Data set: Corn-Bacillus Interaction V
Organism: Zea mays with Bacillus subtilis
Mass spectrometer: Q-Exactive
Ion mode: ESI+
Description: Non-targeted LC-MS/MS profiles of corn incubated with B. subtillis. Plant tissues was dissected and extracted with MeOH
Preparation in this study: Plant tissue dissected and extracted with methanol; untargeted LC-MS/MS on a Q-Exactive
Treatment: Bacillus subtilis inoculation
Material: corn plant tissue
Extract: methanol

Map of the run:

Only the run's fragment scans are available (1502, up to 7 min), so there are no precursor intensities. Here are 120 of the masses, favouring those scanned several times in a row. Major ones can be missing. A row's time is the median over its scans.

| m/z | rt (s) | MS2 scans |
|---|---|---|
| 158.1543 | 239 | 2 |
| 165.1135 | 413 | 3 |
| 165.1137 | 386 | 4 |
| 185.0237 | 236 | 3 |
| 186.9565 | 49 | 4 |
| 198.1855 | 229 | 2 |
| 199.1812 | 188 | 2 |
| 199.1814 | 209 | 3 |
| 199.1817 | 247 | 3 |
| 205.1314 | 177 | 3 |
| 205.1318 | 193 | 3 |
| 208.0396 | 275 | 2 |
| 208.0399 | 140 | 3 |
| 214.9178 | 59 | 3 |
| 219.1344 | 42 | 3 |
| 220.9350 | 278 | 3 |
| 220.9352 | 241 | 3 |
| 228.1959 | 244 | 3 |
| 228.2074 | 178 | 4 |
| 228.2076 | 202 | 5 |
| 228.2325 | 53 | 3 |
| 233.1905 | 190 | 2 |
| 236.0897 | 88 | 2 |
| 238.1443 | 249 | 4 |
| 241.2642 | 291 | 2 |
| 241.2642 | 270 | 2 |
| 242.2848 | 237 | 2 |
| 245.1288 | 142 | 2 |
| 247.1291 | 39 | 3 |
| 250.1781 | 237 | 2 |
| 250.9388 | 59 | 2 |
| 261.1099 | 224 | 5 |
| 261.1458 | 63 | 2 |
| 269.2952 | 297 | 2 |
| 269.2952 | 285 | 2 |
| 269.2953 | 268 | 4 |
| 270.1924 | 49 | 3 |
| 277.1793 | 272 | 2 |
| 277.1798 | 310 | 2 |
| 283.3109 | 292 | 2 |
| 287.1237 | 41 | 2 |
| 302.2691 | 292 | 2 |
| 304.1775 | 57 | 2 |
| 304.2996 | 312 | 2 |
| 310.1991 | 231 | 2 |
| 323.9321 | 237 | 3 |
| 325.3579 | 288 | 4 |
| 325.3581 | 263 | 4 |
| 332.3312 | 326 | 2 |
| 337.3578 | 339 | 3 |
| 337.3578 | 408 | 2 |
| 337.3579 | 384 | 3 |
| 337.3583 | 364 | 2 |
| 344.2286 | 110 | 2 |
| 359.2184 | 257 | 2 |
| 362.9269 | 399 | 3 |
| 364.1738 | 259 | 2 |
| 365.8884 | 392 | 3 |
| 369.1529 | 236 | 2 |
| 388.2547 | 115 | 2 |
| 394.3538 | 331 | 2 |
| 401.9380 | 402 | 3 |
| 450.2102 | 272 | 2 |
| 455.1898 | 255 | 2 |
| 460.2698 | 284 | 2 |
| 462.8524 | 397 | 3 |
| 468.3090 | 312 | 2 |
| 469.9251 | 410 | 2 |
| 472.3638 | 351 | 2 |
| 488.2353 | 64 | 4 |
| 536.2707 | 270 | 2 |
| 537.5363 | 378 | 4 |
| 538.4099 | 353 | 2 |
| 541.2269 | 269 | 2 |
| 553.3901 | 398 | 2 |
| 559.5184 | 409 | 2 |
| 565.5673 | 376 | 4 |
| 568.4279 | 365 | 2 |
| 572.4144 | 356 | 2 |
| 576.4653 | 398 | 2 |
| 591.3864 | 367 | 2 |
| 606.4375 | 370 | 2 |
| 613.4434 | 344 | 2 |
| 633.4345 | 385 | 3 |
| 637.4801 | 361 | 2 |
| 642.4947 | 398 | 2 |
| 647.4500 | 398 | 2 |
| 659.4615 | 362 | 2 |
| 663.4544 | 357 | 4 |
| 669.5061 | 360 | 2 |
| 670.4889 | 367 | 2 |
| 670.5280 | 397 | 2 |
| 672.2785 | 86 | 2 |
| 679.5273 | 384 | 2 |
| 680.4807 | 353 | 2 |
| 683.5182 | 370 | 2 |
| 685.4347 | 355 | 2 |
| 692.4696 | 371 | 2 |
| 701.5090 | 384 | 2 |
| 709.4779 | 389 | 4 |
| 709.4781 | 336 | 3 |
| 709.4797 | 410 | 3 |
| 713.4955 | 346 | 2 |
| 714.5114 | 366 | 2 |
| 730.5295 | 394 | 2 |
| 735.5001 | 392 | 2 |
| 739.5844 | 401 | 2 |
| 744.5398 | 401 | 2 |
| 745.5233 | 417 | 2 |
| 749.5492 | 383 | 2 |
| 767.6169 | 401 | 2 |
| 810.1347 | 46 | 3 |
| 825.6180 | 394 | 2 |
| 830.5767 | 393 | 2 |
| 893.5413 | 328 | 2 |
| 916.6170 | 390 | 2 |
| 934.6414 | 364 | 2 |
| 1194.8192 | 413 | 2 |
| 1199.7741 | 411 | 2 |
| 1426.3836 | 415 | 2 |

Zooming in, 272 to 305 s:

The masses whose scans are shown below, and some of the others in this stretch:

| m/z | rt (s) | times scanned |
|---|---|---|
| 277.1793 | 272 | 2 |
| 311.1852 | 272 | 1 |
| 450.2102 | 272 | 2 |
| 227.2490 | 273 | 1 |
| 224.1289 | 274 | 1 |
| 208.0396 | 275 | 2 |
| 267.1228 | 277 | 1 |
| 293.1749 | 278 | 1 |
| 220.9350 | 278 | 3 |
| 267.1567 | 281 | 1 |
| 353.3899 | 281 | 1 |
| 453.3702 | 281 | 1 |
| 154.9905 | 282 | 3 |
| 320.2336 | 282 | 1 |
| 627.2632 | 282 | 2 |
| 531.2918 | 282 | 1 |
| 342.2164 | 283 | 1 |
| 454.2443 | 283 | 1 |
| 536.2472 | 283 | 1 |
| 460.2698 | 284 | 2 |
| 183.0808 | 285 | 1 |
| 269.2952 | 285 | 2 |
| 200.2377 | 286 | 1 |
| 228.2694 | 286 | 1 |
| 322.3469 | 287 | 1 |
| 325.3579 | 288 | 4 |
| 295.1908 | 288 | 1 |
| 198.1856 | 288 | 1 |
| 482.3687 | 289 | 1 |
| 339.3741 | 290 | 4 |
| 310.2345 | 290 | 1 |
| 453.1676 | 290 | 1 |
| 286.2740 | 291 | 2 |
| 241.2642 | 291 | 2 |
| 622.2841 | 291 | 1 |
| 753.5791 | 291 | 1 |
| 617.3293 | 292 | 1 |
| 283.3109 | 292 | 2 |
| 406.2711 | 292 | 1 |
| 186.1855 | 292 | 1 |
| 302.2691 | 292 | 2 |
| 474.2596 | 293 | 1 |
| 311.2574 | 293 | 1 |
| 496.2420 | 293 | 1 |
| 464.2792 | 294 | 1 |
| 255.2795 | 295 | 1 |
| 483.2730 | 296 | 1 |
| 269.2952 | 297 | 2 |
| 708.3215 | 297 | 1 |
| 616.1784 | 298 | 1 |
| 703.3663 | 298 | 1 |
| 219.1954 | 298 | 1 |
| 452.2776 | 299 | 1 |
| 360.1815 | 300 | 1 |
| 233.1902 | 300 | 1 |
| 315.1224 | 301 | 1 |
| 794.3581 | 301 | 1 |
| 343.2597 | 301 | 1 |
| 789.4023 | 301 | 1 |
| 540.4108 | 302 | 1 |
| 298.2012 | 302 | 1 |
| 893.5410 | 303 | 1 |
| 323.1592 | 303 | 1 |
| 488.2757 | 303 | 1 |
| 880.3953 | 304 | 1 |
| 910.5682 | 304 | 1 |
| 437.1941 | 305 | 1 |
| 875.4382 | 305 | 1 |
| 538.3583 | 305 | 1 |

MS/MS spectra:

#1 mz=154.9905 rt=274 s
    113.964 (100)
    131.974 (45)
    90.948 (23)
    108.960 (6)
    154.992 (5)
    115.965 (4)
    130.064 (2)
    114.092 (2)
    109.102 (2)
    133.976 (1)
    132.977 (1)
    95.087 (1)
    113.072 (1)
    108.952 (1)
Likely inorganic or metal-containing ion.

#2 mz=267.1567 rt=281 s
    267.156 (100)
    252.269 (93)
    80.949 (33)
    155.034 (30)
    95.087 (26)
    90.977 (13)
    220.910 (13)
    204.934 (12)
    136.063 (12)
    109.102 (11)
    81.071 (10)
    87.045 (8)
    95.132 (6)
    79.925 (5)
C13H24NaO4+; most likely C13H24O4 as [M+Na]+. No structure assigned. Some main peaks are unassigned, so the spectrum may be mixed.

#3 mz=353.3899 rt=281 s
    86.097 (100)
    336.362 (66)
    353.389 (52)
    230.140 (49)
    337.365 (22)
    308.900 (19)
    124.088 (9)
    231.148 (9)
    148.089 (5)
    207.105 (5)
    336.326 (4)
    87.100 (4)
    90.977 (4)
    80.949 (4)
C23H49N2+; most likely C23H48N2 as [M+H]+. No structure assigned.
Possible structures for C23H48N2 [M+H]+ (probability): N'-[(Z)-octadec-9-enyl]pentane-1,5-diamine, CCCCCCCCC=CCCCCCCCCNCCCCCN (0.29) | none of these (0.71)
Peaks: 86.097 C5H12N+ | 336.362 C23H46N+ (loss of NH3) | 353.389 precursor

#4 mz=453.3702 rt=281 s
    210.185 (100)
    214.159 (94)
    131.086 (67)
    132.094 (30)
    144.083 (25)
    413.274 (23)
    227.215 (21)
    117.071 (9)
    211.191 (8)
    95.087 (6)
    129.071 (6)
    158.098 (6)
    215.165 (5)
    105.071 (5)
Fragments with one fitting formula: 131.086 C10H11+. Formula candidates: C26H49N2O4+ 0.13. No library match.

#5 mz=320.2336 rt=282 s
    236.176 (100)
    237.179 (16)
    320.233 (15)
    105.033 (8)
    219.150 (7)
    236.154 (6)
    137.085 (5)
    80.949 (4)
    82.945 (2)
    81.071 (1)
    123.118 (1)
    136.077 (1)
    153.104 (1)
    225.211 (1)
Formula candidates: C18H30N3O2+ 0.30. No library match.

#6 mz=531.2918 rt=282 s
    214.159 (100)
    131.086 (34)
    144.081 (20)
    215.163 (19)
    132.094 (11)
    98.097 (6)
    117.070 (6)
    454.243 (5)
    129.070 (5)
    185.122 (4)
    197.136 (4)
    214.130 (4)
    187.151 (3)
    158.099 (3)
Fragments with one fitting formula: 144.081 C10H10N+, 131.086 C10H11+, 117.070 C9H9+, 98.097 C6H12N+. No confident formula. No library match.

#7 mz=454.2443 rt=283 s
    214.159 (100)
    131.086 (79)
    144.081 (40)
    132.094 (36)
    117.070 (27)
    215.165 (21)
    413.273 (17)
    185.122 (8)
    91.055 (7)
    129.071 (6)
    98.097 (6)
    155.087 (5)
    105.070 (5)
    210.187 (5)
Fragments with one fitting formula: 144.081 C10H10N+, 131.086 C10H11+, 129.071 C10H9+, 117.070 C9H9+, 105.070 C8H9+, 98.097 C6H12N+. No confident formula. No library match.

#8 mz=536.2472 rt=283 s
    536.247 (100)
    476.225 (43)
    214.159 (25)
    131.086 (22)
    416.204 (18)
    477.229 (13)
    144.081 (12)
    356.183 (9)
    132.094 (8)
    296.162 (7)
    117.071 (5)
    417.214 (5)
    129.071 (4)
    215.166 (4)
Losses from the precursor: C2H4O2 to 476.225, C6H12O6 to 356.183. Fragments with one fitting formula: 144.081 C10H10N+, 131.086 C10H11+. No confident formula. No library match.

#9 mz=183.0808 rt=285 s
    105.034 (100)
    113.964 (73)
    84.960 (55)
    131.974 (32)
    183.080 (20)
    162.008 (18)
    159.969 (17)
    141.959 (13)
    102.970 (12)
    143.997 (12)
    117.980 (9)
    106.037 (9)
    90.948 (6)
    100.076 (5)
Best structure, with high confidence: Benzophenone, O=C(c1ccccc1)c1ccccc1 (C13H10O, [M+H]+). Some main peaks are unassigned, so the spectrum may be mixed.

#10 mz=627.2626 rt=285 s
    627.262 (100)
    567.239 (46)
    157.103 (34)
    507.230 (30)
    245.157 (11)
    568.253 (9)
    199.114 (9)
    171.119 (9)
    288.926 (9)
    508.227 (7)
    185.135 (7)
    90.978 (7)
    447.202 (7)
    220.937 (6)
Ion formula probably C28H44NaO14+. Another ion of the same compound would help confirm this.

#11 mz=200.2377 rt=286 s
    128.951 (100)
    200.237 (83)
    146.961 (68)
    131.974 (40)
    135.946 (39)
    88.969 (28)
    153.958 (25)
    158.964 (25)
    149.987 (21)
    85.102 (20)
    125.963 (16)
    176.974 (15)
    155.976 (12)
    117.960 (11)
Ion formula probably C13H30N+. This scan alone may not settle the call. Some main peaks are unassigned, so the spectrum may be mixed.

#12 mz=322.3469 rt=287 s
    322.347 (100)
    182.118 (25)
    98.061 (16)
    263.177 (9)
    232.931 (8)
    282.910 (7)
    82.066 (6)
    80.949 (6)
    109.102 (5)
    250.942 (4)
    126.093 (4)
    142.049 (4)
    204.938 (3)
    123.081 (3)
Composition C22H44N+; not identified further. Another ion of the same compound would help confirm this.

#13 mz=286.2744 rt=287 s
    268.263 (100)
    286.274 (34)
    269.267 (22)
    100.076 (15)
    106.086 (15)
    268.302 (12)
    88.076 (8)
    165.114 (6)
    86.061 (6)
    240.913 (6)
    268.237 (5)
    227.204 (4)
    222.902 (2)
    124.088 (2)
C17H36NO2+; most likely C17H35NO2 as [M+H]+. No structure assigned. This scan alone may not settle the call.
Peaks: 86.061 C4H8NO+ | 88.076 C4H10NO+ (loss of C13H26O) | 100.076 C5H10NO+ (loss of C12H26O) | 106.086 C4H12NO2+ (loss of C13H24) | 268.263 C17H34NO+ (loss of H2O) | 286.274 precursor

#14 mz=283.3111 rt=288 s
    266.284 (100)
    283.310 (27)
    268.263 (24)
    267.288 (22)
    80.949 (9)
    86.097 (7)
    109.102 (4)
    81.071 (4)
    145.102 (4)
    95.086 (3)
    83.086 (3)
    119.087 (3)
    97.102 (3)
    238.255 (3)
Composition C18H39N2+; not identified further.
Peaks: 86.097 C5H12N+ (loss of C13H27N) | 266.284 C18H36N+ (loss of NH3) | 283.310 precursor

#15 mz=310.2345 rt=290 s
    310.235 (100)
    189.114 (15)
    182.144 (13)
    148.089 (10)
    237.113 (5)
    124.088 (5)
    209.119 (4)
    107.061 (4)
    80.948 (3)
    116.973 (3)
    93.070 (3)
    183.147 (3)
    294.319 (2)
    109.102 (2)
Fragments with one fitting formula: 109.102 C8H13+, 93.070 C7H9+. No confident formula. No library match.

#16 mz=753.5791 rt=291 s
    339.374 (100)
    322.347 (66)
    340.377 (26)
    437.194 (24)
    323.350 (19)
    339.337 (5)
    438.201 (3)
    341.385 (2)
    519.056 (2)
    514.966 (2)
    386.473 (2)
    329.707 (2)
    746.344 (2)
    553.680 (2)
Formula candidates: C46H77N2O6+ 0.12. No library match.

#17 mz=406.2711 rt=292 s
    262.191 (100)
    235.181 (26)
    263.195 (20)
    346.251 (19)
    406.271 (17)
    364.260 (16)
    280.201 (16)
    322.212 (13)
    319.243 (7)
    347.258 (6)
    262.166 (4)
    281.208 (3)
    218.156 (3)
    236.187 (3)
Composition C22H36N3O4+; not identified further.
Peaks: 235.181 C14H23N2O+ (loss of C8H13NO3) | 262.191 C15H24N3O+ (loss of C7H12O3) | 280.201 C15H26N3O2+ (loss of C7H10O2) | 322.212 C17H28N3O3+ (loss of C5H8O) | 364.260 C20H34N3O3+ (loss of C2H2O) | 406.271 precursor

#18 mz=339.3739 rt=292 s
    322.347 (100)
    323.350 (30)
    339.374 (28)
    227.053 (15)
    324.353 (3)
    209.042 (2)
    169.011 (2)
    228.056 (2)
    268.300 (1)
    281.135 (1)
C22H47N2+; most likely C22H46N2 as [M+H]+. No structure assigned.
Possible structures for C22H46N2 [M+H]+ (probability): N'-[(Z)-octadec-9-enyl]butane-1,4-diamine, CCCCCCCCC=CCCCCCCCCNCCCCN (0.46) | CCCCCCCCC=CCCCCCCCCCNCCCN (in silico) (0.04) | none of these (0.50)
Peaks: 322.347 C22H44N+ (loss of NH3) | 339.374 precursor

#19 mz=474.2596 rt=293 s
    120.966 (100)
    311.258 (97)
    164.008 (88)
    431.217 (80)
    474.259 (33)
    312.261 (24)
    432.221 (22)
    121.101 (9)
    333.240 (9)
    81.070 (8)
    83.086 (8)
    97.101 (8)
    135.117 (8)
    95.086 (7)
Composition C21H42NNaO7P+; not identified further.
Peaks: 81.070 C6H9+ | 83.086 C6H11+ | 95.086 C7H11+ | 97.101 C7H13+ | 121.101 C9H13+ | 135.117 C10H15+ | 164.008 C2H8NNaO4P+ | 311.258 C19H35O3+ (loss of C2H7NNaO4P) | 333.240 C19H34NaO3+ (loss of C2H8NO4P) | 431.217 C19H37NaO7P+ (loss of C2H5N) | 474.259 precursor

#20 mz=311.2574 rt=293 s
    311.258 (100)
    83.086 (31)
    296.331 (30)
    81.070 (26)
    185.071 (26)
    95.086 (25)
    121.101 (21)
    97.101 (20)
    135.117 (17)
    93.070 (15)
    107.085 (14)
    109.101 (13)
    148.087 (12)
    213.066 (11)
A weak lead: MG 16:1, C19H36O4, [M+H-H2O]+.
Peaks: 81.070 C6H9+ | 83.086 C6H11+ | 93.070 C7H9+ | 95.086 C7H11+ | 97.101 C7H13+ | 107.085 C8H11+ | 109.101 C8H13+ | 121.101 C9H13+ (loss of C10H22O3) | 135.117 C10H15+ (loss of C9H20O3) | 311.258 precursor

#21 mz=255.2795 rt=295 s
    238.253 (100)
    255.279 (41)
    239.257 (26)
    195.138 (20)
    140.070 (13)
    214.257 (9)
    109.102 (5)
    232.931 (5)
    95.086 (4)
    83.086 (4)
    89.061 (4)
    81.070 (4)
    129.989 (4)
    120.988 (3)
C16H35N2+; most likely C16H34N2 as [M+H]+. No structure assigned.
Possible structures for C16H34N2 [M+H]+ (probability): hexadec-6-ene-1,16-diamine, NCCCCCC=CCCCCCCCCCN (0.16) | hexadec-8-ene-1,16-diamine, NCCCCCCCC=CCCCCCCCN (0.10) | none of these (0.74)
Peaks: 83.086 C6H11+ (loss of C10H24N2) | 95.086 C7H11+ | 238.253 C16H32N+ (loss of NH3) | 255.279 precursor

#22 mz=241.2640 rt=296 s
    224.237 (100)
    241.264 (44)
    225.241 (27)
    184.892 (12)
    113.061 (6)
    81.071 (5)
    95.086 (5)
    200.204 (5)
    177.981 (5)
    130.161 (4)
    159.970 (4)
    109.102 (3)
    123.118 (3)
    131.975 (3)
Composition C15H33N2+; not identified further.
Peaks: 81.071 C6H9+ | 95.086 C7H11+ | 224.237 C15H30N+ (loss of NH3) | 241.264 precursor

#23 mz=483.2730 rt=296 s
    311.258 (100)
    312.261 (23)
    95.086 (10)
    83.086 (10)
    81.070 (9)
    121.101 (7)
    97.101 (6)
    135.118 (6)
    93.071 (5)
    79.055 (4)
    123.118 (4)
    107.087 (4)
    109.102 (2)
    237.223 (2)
A weak lead: LPG 16:1, C22H43O9P, [M+H]+.
Peaks: 79.055 C6H7+ | 81.070 C6H9+ | 83.086 C6H11+ | 93.071 C7H9+ | 95.086 C7H11+ | 97.101 C7H13+ | 121.101 C9H13+ | 311.258 C19H35O3+ (loss of C3H9O6P)

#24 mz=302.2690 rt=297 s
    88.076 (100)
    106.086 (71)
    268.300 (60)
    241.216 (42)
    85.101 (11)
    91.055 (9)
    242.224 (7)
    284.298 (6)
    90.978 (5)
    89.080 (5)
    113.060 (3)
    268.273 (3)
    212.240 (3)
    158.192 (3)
C17H36NO3+; most likely C17H35NO3 as [M+H]+. No structure assigned.
Possible structures for C17H35NO3 [M+H]+ (probability): N,N-bis(2-hydroxyethyl)tridecanamide, CCCCCCCCCCCCC(=O)N(CCO)CCO (0.48) | 2-(2-hydroxyethylamino)ethyl tridecanoate, CCCCCCCCCCCCC(=O)OCCNCCO (0.06) | none of these (0.46)
Peaks: 85.101 C6H13+ | 88.076 C4H10NO+ | 91.055 C7H7+ | 106.086 C4H12NO2+ (loss of C13H24O) | 241.216 C15H29O2+ (loss of C2H7NO)

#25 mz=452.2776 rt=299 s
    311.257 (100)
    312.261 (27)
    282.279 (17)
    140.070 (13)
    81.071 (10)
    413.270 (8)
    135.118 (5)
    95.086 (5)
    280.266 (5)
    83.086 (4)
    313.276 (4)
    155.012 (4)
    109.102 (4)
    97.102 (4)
lysophosphatidylethanolamine; LPE 16:1; C21H42NO7P; [M+H]+.
Peaks: 81.071 C6H9+ | 83.086 C6H11+ | 95.086 C7H11+ | 140.070 C7H10NO2+ | 282.279 C18H36NO+ (loss of C3H7O6P) | 311.257 C19H35O3+ (loss of C2H8NO4P)

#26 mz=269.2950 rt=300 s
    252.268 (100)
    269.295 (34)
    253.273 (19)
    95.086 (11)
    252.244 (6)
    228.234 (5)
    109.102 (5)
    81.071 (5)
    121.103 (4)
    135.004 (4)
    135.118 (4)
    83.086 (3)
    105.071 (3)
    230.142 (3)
Composition C17H37N2+; not identified further.
Peaks: 81.071 C6H9+ | 95.086 C7H11+ | 109.102 C8H13+ | 252.268 C17H34N+ (loss of NH3) | 269.295 precursor

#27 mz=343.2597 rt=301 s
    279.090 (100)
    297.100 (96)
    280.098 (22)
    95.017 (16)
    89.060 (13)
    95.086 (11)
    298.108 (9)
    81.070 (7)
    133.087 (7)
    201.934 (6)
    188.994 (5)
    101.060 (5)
Fragments with one fitting formula: 95.086 C7H11+, 89.060 C4H9O2+, 81.070 C6H9+. No confident formula. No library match.

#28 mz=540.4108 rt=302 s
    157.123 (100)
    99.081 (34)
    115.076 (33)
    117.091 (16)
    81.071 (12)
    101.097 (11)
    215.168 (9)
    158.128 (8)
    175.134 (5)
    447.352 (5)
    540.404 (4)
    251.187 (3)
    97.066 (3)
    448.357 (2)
C27H58NO9+; most likely C27H54O9 as [M+NH4]+. No structure assigned.
Possible structures for C27H54O9 [M+NH4]+ (probability): C=CCOCC(C)OCC(C)OCC(C)OCC(C)OCC(C)OCC(C)OCC(C)OCC(C)O (in silico) (0.20) | none of these (0.80)
Peaks: 81.071 C6H9+ | 99.081 C6H11O+ | 115.076 C6H11O2+ | 117.091 C6H13O2+ | 157.123 C9H17O2+

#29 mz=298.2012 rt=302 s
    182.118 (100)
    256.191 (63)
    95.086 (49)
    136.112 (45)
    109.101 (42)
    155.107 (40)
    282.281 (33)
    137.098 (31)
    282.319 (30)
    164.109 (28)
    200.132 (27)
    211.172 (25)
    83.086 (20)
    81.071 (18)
Ion formula probably C16H28NO4+. Another ion of the same compound would help confirm this.
Peaks: 81.071 C6H9+ | 83.086 C6H11+ | 95.086 C7H11+ | 109.101 C8H13+ (loss of C8H15NO4) | 136.112 C9H14N+ (loss of C7H14O4) | 155.107 C9H15O2+ (loss of C7H13NO2) | 182.118 C10H16NO2+ (loss of C6H12O2) | 256.191 C14H26NO3+ (loss of C2H2O)

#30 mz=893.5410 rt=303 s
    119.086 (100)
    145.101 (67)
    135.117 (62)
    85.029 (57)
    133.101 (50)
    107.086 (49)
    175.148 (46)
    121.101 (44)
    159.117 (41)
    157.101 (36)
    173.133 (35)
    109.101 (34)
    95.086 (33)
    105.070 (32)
Ion formula probably C52H77O12+.
Peaks: 85.029 C4H5O2+ | 95.086 C7H11+ | 105.070 C8H9+ | 107.086 C8H11+ | 109.101 C8H13+ | 119.086 C9H11+ | 121.101 C9H13+ | 133.101 C10H13+ | 135.117 C10H15+ | 145.101 C11H13+ | 157.101 C12H13+ | 159.117 C12H15+ | 173.133 C13H17+ | 175.148 C13H19+

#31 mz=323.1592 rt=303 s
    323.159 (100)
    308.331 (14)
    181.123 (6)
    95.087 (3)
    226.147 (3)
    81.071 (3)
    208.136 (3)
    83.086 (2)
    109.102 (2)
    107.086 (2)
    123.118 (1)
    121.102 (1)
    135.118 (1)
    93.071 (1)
Fragments with one fitting formula: 109.102 C8H13+, 93.071 C7H9+. No confident formula. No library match.

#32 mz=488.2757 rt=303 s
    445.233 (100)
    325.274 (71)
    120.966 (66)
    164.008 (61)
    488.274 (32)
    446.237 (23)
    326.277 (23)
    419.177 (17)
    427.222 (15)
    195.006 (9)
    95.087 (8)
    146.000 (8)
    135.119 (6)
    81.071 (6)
Likely the lipid LPE 17:1 (C22H44NO7P, [M+Na]+). Another ion of the same compound would help confirm this.
Peaks: 146.000 C4H5NO3P+ | 164.008 C2H8NNaO4P+ | 325.274 C20H37O3+ (loss of C2H7NNaO4P) | 427.222 C20H37NaO6P+ (loss of C2H7NO) | 445.233 C20H39NaO7P+ (loss of C2H5N) | 488.274 precursor

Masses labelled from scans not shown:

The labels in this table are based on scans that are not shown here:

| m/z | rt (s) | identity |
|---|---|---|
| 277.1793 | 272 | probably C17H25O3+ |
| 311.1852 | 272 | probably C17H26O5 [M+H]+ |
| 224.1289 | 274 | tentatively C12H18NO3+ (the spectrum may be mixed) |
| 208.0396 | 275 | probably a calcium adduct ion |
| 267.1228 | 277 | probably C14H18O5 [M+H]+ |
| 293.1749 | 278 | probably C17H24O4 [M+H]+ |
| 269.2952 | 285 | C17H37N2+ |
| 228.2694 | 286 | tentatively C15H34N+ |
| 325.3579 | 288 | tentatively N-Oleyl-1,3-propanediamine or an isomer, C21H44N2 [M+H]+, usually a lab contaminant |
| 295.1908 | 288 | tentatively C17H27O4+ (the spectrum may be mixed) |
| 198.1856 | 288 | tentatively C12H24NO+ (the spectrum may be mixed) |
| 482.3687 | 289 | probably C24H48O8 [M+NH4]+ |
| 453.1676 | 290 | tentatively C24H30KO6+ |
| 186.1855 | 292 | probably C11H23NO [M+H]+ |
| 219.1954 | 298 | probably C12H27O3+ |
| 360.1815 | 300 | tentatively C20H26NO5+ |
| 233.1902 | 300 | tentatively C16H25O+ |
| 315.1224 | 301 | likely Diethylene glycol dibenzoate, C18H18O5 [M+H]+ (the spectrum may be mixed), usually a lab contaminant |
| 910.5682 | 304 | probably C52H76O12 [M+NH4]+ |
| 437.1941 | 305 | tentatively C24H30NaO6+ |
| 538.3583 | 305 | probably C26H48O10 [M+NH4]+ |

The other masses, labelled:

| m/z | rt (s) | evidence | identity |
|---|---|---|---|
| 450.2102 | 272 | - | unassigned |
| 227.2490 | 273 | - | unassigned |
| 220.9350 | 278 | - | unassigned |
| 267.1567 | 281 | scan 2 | probably C13H24O4 [M+Na]+ (the spectrum may be mixed) |
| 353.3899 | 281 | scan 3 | probably C23H48N2 [M+H]+ |
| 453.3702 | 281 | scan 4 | unassigned |
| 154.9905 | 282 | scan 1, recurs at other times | probably an inorganic or metal-containing ion (perhaps background, or a peak's tail) |
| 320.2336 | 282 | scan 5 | unassigned |
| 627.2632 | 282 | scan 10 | tentatively C28H44NaO14+ |
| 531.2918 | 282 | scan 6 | unassigned |
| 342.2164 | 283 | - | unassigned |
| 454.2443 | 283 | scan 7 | unassigned |
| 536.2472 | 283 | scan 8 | unassigned |
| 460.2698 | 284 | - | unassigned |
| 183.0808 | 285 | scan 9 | likely Benzophenone, C13H10O [M+H]+ (the spectrum may be mixed), usually a lab contaminant |
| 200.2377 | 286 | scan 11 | tentatively C13H30N+ (the spectrum may be mixed) |
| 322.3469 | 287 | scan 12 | probably C22H44N+ |
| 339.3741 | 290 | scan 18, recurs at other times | probably C22H46N2 [M+H]+ (perhaps background, or a peak's tail) |
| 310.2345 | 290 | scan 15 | unassigned |
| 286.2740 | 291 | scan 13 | probably C17H35NO2 [M+H]+ |
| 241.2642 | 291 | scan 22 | C15H33N2+ |
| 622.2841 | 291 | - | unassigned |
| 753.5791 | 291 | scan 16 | unassigned |
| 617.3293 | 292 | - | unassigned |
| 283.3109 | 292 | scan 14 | C18H39N2+ |
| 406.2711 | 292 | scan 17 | C22H36N3O4+ |
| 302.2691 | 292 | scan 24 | probably C17H35NO3 [M+H]+ |
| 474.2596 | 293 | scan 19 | C21H42NNaO7P+ |
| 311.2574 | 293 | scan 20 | tentatively MG 16:1, C19H36O4 [M+H-H2O]+ |
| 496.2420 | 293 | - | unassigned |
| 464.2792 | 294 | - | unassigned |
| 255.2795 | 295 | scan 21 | probably C16H34N2 [M+H]+ |
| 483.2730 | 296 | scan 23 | tentatively LPG 16:1, C22H43O9P [M+H]+ |
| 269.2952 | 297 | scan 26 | C17H37N2+ |
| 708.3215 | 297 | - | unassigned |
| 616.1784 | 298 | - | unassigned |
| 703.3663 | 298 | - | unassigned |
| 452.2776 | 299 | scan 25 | LPE 16:1, C21H42NO7P [M+H]+ |
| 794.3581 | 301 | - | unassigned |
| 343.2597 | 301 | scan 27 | unassigned |
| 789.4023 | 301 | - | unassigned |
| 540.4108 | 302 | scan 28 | probably C27H54O9 [M+NH4]+ |
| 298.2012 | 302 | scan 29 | tentatively C16H28NO4+ |
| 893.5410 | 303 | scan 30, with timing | probably [M+H]+ of the molecule that gives 910.5682 (C52H76O12) |
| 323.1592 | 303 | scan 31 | unassigned |
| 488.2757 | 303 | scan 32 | likely LPE 17:1, C22H44NO7P [M+Na]+ |
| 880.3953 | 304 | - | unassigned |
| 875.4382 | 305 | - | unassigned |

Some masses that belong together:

- At 304 s, 2 masses probably come from one molecule, C52H76O12: 910.5682 [M+NH4]+ and 893.5410 [M+H]+.